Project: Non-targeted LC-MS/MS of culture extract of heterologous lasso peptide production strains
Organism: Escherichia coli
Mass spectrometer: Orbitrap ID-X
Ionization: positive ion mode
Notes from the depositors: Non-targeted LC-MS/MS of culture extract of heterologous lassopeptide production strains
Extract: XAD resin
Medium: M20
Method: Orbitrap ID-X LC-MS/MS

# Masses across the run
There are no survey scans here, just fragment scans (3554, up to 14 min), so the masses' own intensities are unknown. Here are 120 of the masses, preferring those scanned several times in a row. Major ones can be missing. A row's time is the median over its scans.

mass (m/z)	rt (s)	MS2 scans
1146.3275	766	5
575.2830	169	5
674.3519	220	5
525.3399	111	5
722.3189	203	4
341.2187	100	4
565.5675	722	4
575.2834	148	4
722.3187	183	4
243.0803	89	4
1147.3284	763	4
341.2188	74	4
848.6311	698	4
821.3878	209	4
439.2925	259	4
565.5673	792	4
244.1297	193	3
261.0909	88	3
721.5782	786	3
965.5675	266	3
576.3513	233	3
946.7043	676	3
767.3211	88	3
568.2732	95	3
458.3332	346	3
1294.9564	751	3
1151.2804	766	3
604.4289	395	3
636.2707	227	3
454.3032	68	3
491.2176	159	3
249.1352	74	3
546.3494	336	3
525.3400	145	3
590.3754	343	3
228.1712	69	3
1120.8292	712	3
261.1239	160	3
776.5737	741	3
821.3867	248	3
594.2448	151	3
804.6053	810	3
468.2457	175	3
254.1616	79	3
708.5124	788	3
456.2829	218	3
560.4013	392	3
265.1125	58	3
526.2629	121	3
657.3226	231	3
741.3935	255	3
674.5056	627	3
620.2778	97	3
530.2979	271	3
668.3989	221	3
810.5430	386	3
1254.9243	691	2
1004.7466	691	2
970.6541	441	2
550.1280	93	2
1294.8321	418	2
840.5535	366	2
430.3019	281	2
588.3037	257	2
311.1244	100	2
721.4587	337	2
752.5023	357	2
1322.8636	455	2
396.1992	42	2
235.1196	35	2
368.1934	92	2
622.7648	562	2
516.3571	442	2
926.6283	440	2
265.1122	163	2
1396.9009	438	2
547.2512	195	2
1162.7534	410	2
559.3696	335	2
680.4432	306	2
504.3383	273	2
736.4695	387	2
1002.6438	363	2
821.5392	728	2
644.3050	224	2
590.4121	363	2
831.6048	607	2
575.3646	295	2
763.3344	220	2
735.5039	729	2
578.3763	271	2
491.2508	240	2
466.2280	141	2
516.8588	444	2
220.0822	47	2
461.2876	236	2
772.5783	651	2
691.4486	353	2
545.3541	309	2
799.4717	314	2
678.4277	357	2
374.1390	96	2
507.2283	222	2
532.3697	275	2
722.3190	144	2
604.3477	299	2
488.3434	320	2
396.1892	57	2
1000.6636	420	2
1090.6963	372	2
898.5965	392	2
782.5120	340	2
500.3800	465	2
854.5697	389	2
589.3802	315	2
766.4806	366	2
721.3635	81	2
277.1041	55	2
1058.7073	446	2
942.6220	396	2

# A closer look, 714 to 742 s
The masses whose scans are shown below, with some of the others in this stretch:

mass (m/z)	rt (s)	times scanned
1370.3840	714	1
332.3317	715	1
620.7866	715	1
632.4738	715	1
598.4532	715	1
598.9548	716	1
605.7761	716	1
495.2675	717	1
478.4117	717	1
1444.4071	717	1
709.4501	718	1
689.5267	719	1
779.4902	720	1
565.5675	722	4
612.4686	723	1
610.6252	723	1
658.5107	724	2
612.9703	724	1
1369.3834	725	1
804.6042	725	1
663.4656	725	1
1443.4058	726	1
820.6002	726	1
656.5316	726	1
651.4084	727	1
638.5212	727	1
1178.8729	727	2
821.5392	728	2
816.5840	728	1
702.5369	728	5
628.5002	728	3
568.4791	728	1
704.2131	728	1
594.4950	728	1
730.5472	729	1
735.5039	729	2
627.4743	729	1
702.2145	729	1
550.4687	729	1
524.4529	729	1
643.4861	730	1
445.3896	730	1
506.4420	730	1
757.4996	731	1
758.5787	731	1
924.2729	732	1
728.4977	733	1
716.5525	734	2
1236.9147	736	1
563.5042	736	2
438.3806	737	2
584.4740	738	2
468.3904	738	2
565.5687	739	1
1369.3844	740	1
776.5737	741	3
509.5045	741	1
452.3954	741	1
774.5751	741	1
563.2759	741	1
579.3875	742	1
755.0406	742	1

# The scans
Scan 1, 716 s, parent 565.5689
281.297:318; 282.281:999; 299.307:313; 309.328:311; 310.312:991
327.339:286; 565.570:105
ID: The ion is C36H73N2O2+.

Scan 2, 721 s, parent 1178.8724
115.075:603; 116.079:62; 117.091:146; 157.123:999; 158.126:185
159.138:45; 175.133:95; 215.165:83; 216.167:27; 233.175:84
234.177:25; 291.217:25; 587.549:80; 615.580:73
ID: Tentative composition C60H124NO20+. Another ion of the same compound would help confirm this. Estimated probability 0.69.
Fragment ions: 233.175 C12H25O4+; 215.165 C12H23O3+; 175.133 C9H19O3+; 159.138 C9H19O2+; 157.123 C9H17O2+; 117.091 C6H13O2+; 115.075 C6H11O2+

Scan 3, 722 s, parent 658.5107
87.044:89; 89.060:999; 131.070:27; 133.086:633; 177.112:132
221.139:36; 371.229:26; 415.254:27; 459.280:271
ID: Ion C33H72NO11+, likely [M+NH4]+ of C33H68O11; structure open. Estimated probability 0.78.
Fragment ions: 459.280 C20H43O11+ (C13H29N lost); 177.112 C8H17O4+; 89.060 C4H9O2+; 87.044 C4H7O2+
Candidates for C33H68O11 [M+NH4]+, with the chance of each: C13-Alcohol-10-ethoxylate, CCCCCCCCCCCCCOCCOCCOCCOCCOCCOCCOCCOCCOCCOCCO, p=0.23; CCCCCCCCCCCC(C)OCCOCCOCCOCCOCCOCCOCCOCCOCCOCCO, p=0.20; CC(C)CCCCCCCCCCOCCOCCOCCOCCOCCOCCOCCOCCOCCOCCO, p=0.05; not listed, p=0.52

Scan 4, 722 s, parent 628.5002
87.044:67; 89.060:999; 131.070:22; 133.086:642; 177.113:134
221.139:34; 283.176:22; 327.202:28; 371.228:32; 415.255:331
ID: [M+NH4]+ of C32H66O10; a weak lead is CCCCCCCCCCCCCCOCCOCCOCCOCCOCCOCCOCCOCCOCCO or something close to it. Estimated probability 0.66. Likely class: Organooxygen compounds.
Fragment ions: 415.255 C18H39O10+; 177.113 C8H17O4+; 89.060 C4H9O2+; 87.044 C4H7O2+

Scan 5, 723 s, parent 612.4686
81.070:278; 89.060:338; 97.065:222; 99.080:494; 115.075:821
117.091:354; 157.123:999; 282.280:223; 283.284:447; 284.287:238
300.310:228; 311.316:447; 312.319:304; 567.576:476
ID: Tentative composition C31H66NO10+. This scan alone may not settle the call. Estimated probability 0.79.
Fragment ions: 282.280 C18H36NO+; 157.123 C9H17O2+; 117.091 C6H13O2+; 115.075 C6H11O2+; 99.080 C6H11O+; 97.065 C6H9O+; 89.060 C4H9O2+; 81.070 C6H9+

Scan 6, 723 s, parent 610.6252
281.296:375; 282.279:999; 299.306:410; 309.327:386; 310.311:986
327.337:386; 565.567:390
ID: Tentative composition C38H80N3O2+. Another ion of the same compound would help confirm this. Estimated probability 0.60.
Fragment ions: 565.567 C36H73N2O2+ (C2H7N lost); 327.337 C20H43N2O+; 310.311 C20H40NO+; 309.327 C20H41N2+; 299.306 C18H39N2O+; 282.279 C18H36NO+; 281.296 C18H37N2+

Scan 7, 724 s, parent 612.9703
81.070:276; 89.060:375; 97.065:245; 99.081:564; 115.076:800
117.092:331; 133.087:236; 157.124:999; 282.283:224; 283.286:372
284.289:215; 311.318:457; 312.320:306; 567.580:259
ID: Low-mass fragments fit 97.065 C6H9O+, 89.060 C4H9O2+, 81.070 C6H9+.

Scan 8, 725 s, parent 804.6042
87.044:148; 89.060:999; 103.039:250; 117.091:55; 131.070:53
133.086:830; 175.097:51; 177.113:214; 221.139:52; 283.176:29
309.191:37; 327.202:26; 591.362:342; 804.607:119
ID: Tentative composition C40H86NO14+. Estimated probability 0.50. Likely class: Organooxygen compounds.
Fragment ions: 804.607 C40H86NO14+ precursor; 221.139 C10H21O5+; 177.113 C8H17O4+; 175.097 C8H15O4+; 131.070 C6H11O3+; 117.091 C6H13O2+; 103.039 C4H7O3+; 89.060 C4H9O2+; 87.044 C4H7O2+
Candidates for C40H82O14 [M+NH4]+, with the chance of each: CCCCCCCCCCCCCCOCCOCCOCCOCCOCCOCCOCCOCCOCCOCCOCCOCCOCCO, p=0.42; not listed, p=0.58

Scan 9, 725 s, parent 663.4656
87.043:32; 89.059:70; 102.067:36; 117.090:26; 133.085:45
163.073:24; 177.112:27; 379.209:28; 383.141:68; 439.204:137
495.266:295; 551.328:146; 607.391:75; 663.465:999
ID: The ion is C33H68NaO11+. Another ion of the same compound would help confirm this.

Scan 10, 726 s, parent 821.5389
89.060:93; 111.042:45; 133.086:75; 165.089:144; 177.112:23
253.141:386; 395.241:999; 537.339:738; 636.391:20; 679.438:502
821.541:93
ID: Low-mass fragments fit 89.060 C4H9O2+.

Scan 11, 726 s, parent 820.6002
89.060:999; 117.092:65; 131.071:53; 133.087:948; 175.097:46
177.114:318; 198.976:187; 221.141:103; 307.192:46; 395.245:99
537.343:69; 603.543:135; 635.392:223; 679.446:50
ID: Low-mass fragments fit 117.092 C6H13O2+, 89.060 C4H9O2+.

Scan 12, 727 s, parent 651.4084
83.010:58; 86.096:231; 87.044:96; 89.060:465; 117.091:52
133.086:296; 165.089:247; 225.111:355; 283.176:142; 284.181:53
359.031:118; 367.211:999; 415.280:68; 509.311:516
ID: Low-mass fragments fit 117.091 C6H13O2+, 89.060 C4H9O2+, 87.044 C4H7O2+, 86.096 C5H12N+.

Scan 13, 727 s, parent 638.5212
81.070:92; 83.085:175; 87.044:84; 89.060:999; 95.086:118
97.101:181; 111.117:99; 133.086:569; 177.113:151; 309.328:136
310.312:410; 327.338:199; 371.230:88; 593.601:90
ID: [M+NH4]+ of C34H68O9; a weak lead is CCCCCCCCC=CCCCCCCCCOCCOCCOCCOCCOCCOCCOCCOCCO or something close to it. Estimated probability 0.51.
Fragment ions: 111.117 C8H15+; 97.101 C7H13+; 95.086 C7H11+; 87.044 C4H7O2+; 83.085 C6H11+; 81.070 C6H9+

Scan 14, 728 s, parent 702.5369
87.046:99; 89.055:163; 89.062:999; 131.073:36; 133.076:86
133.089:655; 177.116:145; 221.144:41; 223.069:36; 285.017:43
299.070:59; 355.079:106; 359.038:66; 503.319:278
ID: Tentative composition C35H76NO12+. Some main peaks are unassigned, so the spectrum may be mixed.

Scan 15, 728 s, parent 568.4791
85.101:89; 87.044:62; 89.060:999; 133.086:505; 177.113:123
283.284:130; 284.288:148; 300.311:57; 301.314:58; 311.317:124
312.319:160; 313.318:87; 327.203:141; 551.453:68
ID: [M+NH4]+ of C30H62O8; a weak lead is CCCCCCCCCCCCCCCCOCCOCCOCCOCCOCCOCCOCCO or something close to it. Estimated probability 0.65.
Fragment ions: 551.453 C30H63O8+ (NH3 lost); 87.044 C4H7O2+; 85.101 C6H13+

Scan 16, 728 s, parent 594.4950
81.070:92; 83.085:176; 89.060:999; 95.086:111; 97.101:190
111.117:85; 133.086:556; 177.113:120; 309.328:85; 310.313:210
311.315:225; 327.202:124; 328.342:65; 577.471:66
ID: [M+NH4]+ of C32H64O8; a weak lead is CCCCCCCCC=CCCCCCCCCOCCOCCOCCOCCOCCOCCOCCO or something close to it. Estimated probability 0.55.
Fragment ions: 327.202 C14H31O8+; 111.117 C8H15+; 97.101 C7H13+; 95.086 C7H11+; 83.085 C6H11+; 81.070 C6H9+

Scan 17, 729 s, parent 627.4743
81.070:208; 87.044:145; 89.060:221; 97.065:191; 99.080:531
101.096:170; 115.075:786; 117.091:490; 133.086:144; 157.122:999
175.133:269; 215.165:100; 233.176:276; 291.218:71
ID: Low-mass fragments fit 157.122 C9H17O2+, 117.091 C6H13O2+, 115.075 C6H11O2+, 101.096 C6H13O+, 99.080 C6H11O+, 97.065 C6H9O+, 89.060 C4H9O2+, 87.044 C4H7O2+, 81.070 C6H9+.

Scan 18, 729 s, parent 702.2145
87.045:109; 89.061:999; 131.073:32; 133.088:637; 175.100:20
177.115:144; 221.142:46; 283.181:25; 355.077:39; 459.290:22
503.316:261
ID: Reads as siloxane background ion. This scan alone may not settle the call. Estimated probability 0.93.

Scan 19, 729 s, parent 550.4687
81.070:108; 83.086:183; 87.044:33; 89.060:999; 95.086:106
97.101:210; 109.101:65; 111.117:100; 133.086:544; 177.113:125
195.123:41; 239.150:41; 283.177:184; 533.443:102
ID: [M+NH4]+ of C30H60O7; a weak lead is CCCCCCCCC=CCCCCCCCCOCCOCCOCCOCCOCCOCCO or something close to it. Estimated probability 0.57. Likely class: Organooxygen compounds.
Fragment ions: 533.443 C30H61O7+ (NH3 lost); 239.150 C10H23O6+; 195.123 C8H19O5+; 111.117 C8H15+; 109.101 C8H13+; 97.101 C7H13+; 95.086 C7H11+; 83.086 C6H11+; 81.070 C6H9+

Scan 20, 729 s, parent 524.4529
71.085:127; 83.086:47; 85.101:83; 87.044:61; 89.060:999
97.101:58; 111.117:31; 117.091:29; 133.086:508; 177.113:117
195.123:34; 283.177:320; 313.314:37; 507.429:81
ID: [M+NH4]+ of C28H58O7; a weak lead is CCCCCCCCCCCCCCCCOCCOCCOCCOCCOCCOCCO or something close to it. Estimated probability 0.56.
Fragment ions: 97.101 C7H13+; 87.044 C4H7O2+; 85.101 C6H13+; 83.086 C6H11+; 71.085 C5H11+

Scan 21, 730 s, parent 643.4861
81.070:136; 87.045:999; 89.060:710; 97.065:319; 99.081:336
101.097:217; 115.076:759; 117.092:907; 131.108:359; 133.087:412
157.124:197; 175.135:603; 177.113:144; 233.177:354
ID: Low-mass fragments fit 101.097 C6H13O+, 99.081 C6H11O+, 97.065 C6H9O+, 89.060 C4H9O2+, 87.045 C4H7O2+, 81.070 C6H9+.

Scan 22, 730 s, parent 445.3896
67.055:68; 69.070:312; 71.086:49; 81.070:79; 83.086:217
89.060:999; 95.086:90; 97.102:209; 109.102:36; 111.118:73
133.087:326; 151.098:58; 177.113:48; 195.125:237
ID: [M+H]+ of C26H52O5; a weak lead is 2-[2-[2-(2-octadec-9-enoxyethoxy)ethoxy]ethoxy]ethanol, CCCCCCCCC=CCCCCCCCCOCCOCCOCCOCCO or something close to it. Estimated probability 0.59. Likely class: Organooxygen compounds.
Fragment ions: 111.118 C8H15+; 97.102 C7H13+; 95.086 C7H11+; 83.086 C6H11+; 81.070 C6H9+; 71.086 C5H11+; 69.070 C5H9+; 67.055 C5H7+

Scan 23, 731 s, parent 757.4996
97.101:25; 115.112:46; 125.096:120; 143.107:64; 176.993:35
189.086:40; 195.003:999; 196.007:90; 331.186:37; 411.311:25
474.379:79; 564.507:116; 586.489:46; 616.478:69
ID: Tentative composition C39H75NaO10P+. Estimated probability 0.81. Likely class: Glycerophospholipids.
Fragment ions: 195.003 C3H9NaO6P+; 143.107 C8H15O2+; 125.096 C8H13O+; 115.112 C7H15O+

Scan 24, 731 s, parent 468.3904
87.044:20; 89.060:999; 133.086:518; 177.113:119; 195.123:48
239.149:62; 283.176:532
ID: Ion C24H54NO7+, likely [M+NH4]+ of C24H50O7; structure open. Estimated probability 0.84. Likely class: Organooxygen compounds.
Fragment ions: 283.176 C12H27O7+ (C12H27N lost); 239.149 C10H23O6+; 195.123 C8H19O5+
Candidates for C24H50O7 [M+NH4]+, with the chance of each: Hexaethylene glycol monododecyl ether, CCCCCCCCCCCCOCCOCCOCCOCCOCCOCCO, p=0.38; CCCCCCCCCCC(C)OCCOCCOCCOCCOCCOCCO (in silico), p=0.05; not listed, p=0.57

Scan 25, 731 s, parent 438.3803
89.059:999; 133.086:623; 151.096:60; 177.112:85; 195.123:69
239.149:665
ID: Ion C23H52NO6+, likely [M+NH4]+ of C23H48O6; structure open. Estimated probability 0.89.
Fragment ions: 239.149 C10H23O6+ (C13H29N lost); 195.123 C8H19O5+; 151.096 C6H15O4+
Candidates for C23H48O6 [M+NH4]+, with the chance of each: 2-[2-[2-[2-(2-tridecoxyethoxy)ethoxy]ethoxy]ethoxy]ethanol, CCCCCCCCCCCCCOCCOCCOCCOCCOCCO, p=0.20; CCCCCCCCCCCC(C)OCCOCCOCCOCCOCCO (in silico), p=0.11; not listed, p=0.69

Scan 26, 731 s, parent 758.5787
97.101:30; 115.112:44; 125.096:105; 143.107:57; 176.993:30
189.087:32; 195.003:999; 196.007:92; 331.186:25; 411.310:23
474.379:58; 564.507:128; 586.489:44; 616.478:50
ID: Low-mass fragments fit 143.107 C8H15O2+, 125.096 C8H13O+.

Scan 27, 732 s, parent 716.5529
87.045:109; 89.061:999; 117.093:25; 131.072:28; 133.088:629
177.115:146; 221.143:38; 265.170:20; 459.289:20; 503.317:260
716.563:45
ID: Tentative composition C36H78NO12+. This scan alone may not settle the call.

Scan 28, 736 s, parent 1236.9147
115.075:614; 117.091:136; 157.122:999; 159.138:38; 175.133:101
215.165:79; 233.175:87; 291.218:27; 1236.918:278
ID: Low-mass fragments fit 157.122 C9H17O2+, 117.091 C6H13O2+, 115.075 C6H11O2+.

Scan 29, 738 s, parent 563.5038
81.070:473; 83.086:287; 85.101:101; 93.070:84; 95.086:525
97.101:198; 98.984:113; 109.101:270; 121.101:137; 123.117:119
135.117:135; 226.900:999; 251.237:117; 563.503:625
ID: The ion is C36H67O4+. Estimated probability 0.99. Likely class: Glycerolipids.
Fragment ions: 563.503 C36H67O4+ precursor; 251.237 C17H31O+; 135.117 C10H15+; 123.117 C9H15+; 121.101 C9H13+; 109.101 C8H13+; 97.101 C7H13+; 95.086 C7H11+; 93.070 C7H9+; 85.101 C6H13+; 83.086 C6H11+; 81.070 C6H9+

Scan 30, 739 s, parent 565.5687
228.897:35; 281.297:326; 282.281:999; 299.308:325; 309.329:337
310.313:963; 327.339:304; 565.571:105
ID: The ion is C36H73N2O2+. This scan alone may not settle the call.

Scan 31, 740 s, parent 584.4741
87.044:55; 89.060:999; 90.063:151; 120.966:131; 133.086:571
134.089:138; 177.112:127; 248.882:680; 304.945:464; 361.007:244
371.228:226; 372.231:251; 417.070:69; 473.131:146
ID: Ion C30H66NO9+, likely [M+NH4]+ of C30H62O9; structure open. Some main peaks are unassigned, so the spectrum may be mixed.

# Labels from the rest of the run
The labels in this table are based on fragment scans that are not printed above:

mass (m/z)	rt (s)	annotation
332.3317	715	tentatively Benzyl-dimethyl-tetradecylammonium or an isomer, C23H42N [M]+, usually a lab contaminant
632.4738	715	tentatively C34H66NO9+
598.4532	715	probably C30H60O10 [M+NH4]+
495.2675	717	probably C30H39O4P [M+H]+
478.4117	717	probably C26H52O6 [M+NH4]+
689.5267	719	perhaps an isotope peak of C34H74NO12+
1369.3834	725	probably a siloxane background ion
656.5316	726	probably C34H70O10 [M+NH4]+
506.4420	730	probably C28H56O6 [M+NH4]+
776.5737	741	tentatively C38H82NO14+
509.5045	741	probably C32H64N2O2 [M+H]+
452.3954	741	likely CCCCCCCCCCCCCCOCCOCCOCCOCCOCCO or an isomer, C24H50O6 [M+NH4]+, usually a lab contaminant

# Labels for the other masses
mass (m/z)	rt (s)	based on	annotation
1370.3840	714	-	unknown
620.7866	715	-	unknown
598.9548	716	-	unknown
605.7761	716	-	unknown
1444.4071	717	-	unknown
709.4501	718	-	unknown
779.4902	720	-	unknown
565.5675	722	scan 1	probably C36H73N2O2+
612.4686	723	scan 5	tentatively C31H66NO10+
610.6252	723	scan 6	tentatively C38H80N3O2+
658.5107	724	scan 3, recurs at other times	probably C33H68O11 [M+NH4]+ (perhaps background, or a peak's tail)
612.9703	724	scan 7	unknown
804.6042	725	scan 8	tentatively C40H86NO14+
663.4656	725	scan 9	probably C33H68NaO11+
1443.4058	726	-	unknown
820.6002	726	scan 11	unknown
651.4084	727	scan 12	unknown
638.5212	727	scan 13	tentatively CCCCCCCCC=CCCCCCCCCOCCOCCOCCOCCOCCOCCOCCOCCO or an isomer, C34H68O9 [M+NH4]+, usually a lab contaminant
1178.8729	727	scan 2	tentatively C60H124NO20+
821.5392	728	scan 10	unknown
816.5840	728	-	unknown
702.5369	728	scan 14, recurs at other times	tentatively C35H76NO12+ (the spectrum may be mixed) (perhaps background, or a peak's tail)
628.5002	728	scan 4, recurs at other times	tentatively CCCCCCCCCCCCCCOCCOCCOCCOCCOCCOCCOCCOCCOCCO or an isomer, C32H66O10 [M+NH4]+, usually a lab contaminant (perhaps background, or a peak's tail)
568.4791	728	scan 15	tentatively CCCCCCCCCCCCCCCCOCCOCCOCCOCCOCCOCCOCCO or an isomer, C30H62O8 [M+NH4]+, usually a lab contaminant
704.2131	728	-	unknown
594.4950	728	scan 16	tentatively CCCCCCCCC=CCCCCCCCCOCCOCCOCCOCCOCCOCCOCCO or an isomer, C32H64O8 [M+NH4]+, usually a lab contaminant
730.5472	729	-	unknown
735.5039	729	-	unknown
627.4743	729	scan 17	unknown
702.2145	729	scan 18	probably a siloxane background ion
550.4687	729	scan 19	tentatively CCCCCCCCC=CCCCCCCCCOCCOCCOCCOCCOCCOCCO or an isomer, C30H60O7 [M+NH4]+, usually a lab contaminant
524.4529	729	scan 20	tentatively CCCCCCCCCCCCCCCCOCCOCCOCCOCCOCCOCCO or an isomer, C28H58O7 [M+NH4]+, usually a lab contaminant
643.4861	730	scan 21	unknown
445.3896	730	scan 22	tentatively 2-[2-[2-(2-octadec-9-enoxyethoxy)ethoxy]ethoxy]ethanol or an isomer, C26H52O5 [M+H]+, usually a lab contaminant
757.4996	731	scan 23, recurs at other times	tentatively C39H75NaO10P+ (perhaps background, or a peak's tail)
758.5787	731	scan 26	unknown
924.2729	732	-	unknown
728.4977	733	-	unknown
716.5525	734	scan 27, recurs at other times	tentatively C36H78NO12+ (perhaps background, or a peak's tail)
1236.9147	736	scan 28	unknown
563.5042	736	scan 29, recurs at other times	C36H67O4+ (perhaps background, or a peak's tail)
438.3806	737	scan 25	probably C23H48O6 [M+NH4]+
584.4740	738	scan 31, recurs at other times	probably C30H62O9 [M+NH4]+ (the spectrum may be mixed) (perhaps background, or a peak's tail)
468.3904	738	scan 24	probably C24H50O7 [M+NH4]+
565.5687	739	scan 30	probably C36H73N2O2+
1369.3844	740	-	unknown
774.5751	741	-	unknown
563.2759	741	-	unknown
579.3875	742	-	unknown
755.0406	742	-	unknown